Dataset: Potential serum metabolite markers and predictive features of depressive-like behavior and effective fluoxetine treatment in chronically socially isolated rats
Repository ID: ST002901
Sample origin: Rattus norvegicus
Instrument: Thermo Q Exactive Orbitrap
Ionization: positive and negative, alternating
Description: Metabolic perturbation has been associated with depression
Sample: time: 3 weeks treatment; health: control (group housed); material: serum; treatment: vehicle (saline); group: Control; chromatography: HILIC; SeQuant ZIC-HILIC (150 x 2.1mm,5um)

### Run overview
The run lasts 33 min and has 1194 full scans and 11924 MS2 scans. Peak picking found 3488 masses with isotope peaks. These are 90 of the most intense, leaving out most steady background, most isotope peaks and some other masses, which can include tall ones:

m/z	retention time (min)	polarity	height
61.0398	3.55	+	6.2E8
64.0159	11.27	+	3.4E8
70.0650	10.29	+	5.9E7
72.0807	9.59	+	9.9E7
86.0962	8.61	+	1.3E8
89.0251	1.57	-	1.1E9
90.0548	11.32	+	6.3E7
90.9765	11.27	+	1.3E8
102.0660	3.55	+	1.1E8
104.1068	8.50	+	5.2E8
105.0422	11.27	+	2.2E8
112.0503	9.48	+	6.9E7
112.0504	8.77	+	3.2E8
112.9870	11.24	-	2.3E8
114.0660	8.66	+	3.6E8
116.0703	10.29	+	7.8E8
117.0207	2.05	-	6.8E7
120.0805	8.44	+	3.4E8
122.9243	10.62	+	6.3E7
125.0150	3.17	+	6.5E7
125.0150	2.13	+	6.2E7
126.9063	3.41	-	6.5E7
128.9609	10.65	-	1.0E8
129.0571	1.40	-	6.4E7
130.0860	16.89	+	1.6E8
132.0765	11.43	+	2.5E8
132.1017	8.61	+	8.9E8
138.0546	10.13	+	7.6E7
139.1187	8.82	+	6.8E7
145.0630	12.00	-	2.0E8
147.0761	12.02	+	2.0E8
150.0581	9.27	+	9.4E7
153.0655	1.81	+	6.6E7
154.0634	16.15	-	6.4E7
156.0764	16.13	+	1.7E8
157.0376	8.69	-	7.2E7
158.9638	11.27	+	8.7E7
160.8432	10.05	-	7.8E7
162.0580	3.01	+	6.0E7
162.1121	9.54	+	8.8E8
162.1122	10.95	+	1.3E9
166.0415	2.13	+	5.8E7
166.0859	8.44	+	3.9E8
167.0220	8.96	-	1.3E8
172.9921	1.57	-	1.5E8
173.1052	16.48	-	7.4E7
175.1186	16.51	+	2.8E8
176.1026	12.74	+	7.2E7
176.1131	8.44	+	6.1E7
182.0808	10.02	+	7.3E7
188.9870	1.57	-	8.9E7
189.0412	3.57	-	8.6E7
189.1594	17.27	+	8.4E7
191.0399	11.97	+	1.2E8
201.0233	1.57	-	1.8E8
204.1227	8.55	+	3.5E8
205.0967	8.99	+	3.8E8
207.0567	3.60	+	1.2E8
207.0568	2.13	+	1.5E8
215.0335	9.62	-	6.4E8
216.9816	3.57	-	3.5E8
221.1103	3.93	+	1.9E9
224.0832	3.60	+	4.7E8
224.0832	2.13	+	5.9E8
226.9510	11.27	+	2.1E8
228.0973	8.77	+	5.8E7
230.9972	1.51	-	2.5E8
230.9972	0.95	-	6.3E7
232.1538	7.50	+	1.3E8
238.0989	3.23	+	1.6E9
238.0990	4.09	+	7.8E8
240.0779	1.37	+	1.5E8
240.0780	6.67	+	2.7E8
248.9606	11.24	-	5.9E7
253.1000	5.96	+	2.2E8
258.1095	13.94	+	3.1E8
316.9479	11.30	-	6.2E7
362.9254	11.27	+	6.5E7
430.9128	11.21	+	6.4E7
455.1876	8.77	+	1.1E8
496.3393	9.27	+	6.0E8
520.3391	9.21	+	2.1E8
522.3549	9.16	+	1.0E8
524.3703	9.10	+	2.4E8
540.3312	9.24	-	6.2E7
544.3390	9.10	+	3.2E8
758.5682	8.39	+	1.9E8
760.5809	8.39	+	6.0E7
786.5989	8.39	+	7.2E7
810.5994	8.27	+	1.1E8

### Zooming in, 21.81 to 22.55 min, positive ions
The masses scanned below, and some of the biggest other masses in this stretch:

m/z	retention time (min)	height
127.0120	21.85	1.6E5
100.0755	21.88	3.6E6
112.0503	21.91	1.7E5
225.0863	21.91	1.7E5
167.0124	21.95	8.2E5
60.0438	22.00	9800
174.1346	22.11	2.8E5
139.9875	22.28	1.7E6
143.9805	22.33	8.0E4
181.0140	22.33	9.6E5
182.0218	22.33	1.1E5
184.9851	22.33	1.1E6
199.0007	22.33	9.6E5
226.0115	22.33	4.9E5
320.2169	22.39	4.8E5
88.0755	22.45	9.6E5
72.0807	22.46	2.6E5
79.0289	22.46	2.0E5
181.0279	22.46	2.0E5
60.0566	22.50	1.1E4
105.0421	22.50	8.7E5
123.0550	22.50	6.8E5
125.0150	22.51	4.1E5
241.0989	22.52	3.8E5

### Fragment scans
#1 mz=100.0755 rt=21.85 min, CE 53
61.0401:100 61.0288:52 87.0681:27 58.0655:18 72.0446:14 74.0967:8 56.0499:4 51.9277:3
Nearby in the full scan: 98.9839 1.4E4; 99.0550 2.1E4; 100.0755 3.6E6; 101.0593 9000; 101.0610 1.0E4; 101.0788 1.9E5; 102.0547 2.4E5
The ion is C5H10NO+. Much of the strong signal is not assigned to this ion.

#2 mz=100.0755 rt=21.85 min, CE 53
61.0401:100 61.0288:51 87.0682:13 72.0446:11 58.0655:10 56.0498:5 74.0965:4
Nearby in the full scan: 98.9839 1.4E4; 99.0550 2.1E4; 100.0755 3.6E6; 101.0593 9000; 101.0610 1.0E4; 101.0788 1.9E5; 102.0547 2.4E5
The ion is C5H10NO+. Much of the strong signal is not assigned to this ion.

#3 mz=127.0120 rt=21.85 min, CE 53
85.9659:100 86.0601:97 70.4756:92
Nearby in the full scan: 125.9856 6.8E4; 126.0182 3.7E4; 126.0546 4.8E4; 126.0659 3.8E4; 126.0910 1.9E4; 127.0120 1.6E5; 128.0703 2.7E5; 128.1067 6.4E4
Best ion formula, uncertain: C7H6Cl+. The selected precursor is its M+2 isotope peak.

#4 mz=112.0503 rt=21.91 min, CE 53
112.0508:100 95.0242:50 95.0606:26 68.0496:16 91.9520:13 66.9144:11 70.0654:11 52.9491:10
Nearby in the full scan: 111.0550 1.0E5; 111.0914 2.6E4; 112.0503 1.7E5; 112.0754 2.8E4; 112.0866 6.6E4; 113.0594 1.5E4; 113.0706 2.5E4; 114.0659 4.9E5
Likely formula C4H5N3O ([M+H]+, ion C4H6N3O+).

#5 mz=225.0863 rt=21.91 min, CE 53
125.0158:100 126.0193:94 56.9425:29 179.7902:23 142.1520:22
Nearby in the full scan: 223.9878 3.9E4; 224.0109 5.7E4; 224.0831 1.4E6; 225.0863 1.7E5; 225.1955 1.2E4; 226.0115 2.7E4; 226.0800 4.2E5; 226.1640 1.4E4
The ion is C12H15ClNO+. The selected precursor is its M+1 isotope peak.

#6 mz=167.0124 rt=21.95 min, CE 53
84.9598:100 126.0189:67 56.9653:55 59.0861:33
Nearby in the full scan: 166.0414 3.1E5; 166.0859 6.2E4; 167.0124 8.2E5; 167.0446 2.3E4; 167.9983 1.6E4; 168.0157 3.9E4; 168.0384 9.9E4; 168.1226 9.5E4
Likely inorganic or metal-containing ion. A better scan would help confirm this. Estimated probability 0.78.

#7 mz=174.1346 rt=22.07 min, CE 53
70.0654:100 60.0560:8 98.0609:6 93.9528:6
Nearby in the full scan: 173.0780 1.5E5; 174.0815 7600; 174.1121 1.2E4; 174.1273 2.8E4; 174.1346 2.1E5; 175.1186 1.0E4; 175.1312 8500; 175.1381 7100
Likely formula C6H15N5O ([M+H]+, ion C6H16N5O+). Estimated probability 0.99.
Peak assignments: 70.0654 C4H8N+
Structure candidates for C6H15N5O [M+H]+, most likely first: 2-amino-5-carbamimidamidopentanimidic acid, N=C(N)NCCCC(N)C(N)=O, p=25%; none of these, p=75%

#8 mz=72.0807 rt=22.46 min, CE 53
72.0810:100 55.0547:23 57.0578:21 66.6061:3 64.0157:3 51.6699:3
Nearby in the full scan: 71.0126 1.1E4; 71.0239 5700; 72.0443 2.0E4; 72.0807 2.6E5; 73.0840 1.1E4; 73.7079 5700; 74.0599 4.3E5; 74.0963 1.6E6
Likely formula C4H9N ([M+H]+, ion C4H10N+). Estimated probability 0.77.
Peak assignments: 72.0810 C4H10N+ (precursor); 55.0547 C4H7+ (NH3 lost)
Structure candidates for C4H9N [M+H]+, most likely first: Pyrrolidine, C1CCNC1, p=14%; none of these, p=86%

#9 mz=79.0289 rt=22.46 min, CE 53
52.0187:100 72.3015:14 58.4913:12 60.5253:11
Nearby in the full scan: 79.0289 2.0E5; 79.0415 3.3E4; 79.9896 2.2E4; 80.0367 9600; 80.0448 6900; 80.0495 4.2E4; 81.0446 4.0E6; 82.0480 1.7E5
Likely formula C4H2N2 ([M+H]+, ion C4H3N2+). A better scan would help confirm this. Estimated probability 0.78.
Peak assignments: 52.0187 C3H2N+ (HCN lost)

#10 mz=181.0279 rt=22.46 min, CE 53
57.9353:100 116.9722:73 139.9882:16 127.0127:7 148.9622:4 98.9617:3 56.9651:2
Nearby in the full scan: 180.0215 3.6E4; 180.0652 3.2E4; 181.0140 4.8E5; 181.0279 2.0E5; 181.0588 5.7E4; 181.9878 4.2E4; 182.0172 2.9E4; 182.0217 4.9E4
Likely inorganic or metal-containing ion. Estimated probability 0.80. The spectrum may be mixed.

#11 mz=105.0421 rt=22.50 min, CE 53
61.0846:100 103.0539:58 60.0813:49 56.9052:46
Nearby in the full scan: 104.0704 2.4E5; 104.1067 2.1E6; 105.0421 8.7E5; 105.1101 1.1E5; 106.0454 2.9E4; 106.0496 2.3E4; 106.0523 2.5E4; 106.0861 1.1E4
The ion is C4H6N2Na+. Another ion of the same compound would help confirm this.

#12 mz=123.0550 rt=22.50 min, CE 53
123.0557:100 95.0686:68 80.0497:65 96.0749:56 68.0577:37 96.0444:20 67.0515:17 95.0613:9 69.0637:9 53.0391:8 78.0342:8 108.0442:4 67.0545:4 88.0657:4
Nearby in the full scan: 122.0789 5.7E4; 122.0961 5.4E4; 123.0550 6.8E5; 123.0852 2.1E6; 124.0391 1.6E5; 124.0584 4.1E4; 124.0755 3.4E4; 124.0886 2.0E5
The ion is C6H7N2O+. The spectrum may be mixed.

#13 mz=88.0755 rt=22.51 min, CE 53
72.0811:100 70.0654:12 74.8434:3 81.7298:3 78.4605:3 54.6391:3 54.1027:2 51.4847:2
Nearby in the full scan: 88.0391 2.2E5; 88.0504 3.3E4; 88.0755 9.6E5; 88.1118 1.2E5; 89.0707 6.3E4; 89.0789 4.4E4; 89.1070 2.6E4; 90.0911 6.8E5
Likely formula C4H9NO ([M+H]+, ion C4H10NO+).

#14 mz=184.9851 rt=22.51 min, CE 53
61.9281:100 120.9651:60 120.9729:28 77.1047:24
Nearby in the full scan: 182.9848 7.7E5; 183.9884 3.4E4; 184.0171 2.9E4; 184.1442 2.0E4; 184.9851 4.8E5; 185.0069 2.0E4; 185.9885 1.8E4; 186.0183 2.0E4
Likely inorganic or metal-containing ion. Estimated probability 0.65.

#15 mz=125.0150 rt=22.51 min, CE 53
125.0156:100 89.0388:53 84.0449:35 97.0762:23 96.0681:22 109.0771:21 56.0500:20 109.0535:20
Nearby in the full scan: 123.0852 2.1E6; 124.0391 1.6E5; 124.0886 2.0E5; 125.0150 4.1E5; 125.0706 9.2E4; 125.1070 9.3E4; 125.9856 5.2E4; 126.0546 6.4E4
The ion is C7H6Cl+. Possibly formed in the source.

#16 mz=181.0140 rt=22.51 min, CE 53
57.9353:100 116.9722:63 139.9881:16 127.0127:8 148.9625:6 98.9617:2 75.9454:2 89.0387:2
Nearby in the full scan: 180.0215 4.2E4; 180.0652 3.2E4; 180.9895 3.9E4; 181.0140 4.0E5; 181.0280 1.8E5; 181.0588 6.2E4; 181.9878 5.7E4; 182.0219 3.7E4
Likely inorganic or metal-containing ion. Estimated probability 0.80.

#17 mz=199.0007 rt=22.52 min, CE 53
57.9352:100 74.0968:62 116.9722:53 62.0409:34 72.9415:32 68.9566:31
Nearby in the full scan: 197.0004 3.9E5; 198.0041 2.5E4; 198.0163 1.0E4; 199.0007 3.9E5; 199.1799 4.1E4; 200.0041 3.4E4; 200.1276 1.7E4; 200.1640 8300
Likely inorganic or metal-containing ion. Estimated probability 0.80.

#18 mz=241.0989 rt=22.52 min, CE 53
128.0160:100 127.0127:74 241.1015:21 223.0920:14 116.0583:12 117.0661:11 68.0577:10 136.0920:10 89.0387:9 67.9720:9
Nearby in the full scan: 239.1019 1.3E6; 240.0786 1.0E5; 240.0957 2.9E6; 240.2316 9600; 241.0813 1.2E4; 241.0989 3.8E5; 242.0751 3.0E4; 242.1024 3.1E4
Not annotated.

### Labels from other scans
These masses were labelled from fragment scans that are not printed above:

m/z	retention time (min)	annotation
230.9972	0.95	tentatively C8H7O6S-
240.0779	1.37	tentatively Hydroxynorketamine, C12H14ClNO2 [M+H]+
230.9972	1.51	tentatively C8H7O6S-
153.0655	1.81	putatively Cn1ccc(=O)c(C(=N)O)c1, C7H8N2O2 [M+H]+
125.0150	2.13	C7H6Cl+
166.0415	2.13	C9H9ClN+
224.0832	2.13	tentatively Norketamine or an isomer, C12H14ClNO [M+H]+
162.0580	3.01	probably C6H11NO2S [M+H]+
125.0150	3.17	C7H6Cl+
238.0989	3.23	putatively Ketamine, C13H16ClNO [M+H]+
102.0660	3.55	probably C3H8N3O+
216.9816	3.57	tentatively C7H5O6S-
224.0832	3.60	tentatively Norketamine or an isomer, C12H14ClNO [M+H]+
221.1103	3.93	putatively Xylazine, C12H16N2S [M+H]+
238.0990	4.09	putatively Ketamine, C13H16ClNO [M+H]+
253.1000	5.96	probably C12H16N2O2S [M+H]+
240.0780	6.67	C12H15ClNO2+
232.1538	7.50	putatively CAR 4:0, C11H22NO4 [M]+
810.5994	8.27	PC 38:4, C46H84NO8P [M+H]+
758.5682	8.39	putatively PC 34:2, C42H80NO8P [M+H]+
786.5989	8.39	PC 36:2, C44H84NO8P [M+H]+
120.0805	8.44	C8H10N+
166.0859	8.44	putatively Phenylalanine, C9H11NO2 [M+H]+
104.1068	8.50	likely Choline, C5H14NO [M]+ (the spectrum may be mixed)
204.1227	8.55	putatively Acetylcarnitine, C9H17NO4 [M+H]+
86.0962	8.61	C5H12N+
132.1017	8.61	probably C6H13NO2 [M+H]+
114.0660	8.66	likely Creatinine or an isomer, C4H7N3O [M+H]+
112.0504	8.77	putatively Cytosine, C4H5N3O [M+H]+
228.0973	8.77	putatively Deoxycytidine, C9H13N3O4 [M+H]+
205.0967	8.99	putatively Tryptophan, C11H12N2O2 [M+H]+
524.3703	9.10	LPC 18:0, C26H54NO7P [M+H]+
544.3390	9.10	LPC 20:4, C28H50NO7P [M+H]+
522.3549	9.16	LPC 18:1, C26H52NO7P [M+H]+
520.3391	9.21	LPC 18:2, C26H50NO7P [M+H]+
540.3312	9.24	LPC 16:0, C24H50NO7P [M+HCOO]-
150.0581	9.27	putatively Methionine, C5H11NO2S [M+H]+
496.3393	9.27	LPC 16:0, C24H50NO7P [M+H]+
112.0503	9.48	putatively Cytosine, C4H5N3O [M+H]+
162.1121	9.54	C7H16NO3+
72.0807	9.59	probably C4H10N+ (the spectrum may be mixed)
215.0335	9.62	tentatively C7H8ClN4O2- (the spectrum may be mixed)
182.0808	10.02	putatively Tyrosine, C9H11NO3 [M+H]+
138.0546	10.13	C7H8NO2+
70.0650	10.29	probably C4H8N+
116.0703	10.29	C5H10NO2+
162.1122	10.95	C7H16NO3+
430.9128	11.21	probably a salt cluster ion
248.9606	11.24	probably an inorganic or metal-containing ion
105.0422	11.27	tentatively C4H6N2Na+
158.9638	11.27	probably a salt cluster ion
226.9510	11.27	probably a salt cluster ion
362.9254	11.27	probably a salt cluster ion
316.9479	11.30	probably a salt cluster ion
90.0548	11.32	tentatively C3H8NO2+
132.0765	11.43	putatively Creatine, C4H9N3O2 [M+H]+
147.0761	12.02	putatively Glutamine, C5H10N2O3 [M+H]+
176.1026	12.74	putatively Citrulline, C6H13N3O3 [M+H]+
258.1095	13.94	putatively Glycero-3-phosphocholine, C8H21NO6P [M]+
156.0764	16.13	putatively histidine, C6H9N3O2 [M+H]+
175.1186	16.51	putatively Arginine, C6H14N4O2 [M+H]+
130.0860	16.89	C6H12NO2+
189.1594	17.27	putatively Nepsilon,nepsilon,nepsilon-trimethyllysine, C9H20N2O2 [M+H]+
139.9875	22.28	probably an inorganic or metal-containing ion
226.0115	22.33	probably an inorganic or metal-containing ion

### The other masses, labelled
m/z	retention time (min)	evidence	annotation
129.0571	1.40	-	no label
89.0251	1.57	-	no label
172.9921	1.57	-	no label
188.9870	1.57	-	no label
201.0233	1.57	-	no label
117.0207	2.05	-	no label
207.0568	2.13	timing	probably [M+H-NH3]+ of the molecule that gives 224.0832 (tentatively Norketamine or an isomer)
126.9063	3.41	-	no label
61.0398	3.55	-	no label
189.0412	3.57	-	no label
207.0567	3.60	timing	probably [M+H-NH3]+ of the molecule that gives 224.0832 (tentatively Norketamine or an isomer)
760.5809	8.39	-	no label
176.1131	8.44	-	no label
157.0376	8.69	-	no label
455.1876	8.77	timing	probably [2M+H]+ of the molecule that gives 228.0973 (putatively Deoxycytidine)
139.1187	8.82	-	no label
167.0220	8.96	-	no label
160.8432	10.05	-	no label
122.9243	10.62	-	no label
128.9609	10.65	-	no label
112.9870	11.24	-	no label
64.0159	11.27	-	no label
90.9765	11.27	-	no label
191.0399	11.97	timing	probably [M+2Na-H]+ of the molecule that gives 147.0761 (putatively Glutamine)
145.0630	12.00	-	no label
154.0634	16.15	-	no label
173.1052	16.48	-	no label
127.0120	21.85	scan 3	perhaps an isotope peak of C7H6Cl+
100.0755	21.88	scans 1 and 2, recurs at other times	probably C5H10NO+ (the spectrum may be mixed) (perhaps background, or a peak's tail)
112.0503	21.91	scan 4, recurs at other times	probably C4H5N3O [M+H]+ (perhaps background, or a peak's tail)
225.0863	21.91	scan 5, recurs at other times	perhaps an isotope peak of C12H15ClNO+ (perhaps background, or a peak's tail)
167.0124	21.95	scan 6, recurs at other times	probably an inorganic or metal-containing ion (perhaps background, or a peak's tail)
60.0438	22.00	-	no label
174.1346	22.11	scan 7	probably C6H15N5O [M+H]+
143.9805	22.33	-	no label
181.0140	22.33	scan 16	probably an inorganic or metal-containing ion
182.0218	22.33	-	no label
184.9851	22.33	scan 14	probably an inorganic or metal-containing ion
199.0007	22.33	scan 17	probably an inorganic or metal-containing ion
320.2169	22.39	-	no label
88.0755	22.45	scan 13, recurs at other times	probably C4H9NO [M+H]+ (perhaps background, or a peak's tail)
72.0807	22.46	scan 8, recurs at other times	probably C4H9N [M+H]+ (perhaps background, or a peak's tail)
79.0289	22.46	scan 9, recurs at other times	probably C4H2N2 [M+H]+ (perhaps background, or a peak's tail)
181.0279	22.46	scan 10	probably an inorganic or metal-containing ion
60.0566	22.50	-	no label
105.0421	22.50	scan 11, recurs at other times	probably C4H6N2Na+ (perhaps background, or a peak's tail)
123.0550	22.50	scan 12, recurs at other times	probably C6H7N2O+ (the spectrum may be mixed) (perhaps background, or a peak's tail)
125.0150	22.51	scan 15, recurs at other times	probably C7H6Cl+ (perhaps background, or a peak's tail)
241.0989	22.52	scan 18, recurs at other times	no label (perhaps background, or a peak's tail)

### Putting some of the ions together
- At 2.13 min, 2 masses probably come from one molecule, tentatively Norketamine or an isomer (C12H14ClNO): 224.0832 [M+H]+ and 207.0568 [M+H-NH3]+.
- At 3.60 min, 2 masses probably come from one molecule, tentatively Norketamine or an isomer (C12H14ClNO): 224.0832 [M+H]+ and 207.0567 [M+H-NH3]+.
- At 8.77 min, 2 masses probably come from one molecule, putatively Deoxycytidine (C9H13N3O4): 228.0973 [M+H]+ and 455.1876 [2M+H]+.
- At 12.02 min, 2 masses probably come from one molecule, putatively Glutamine (C5H10N2O3): 147.0761 [M+H]+ and 191.0399 [M+2Na-H]+.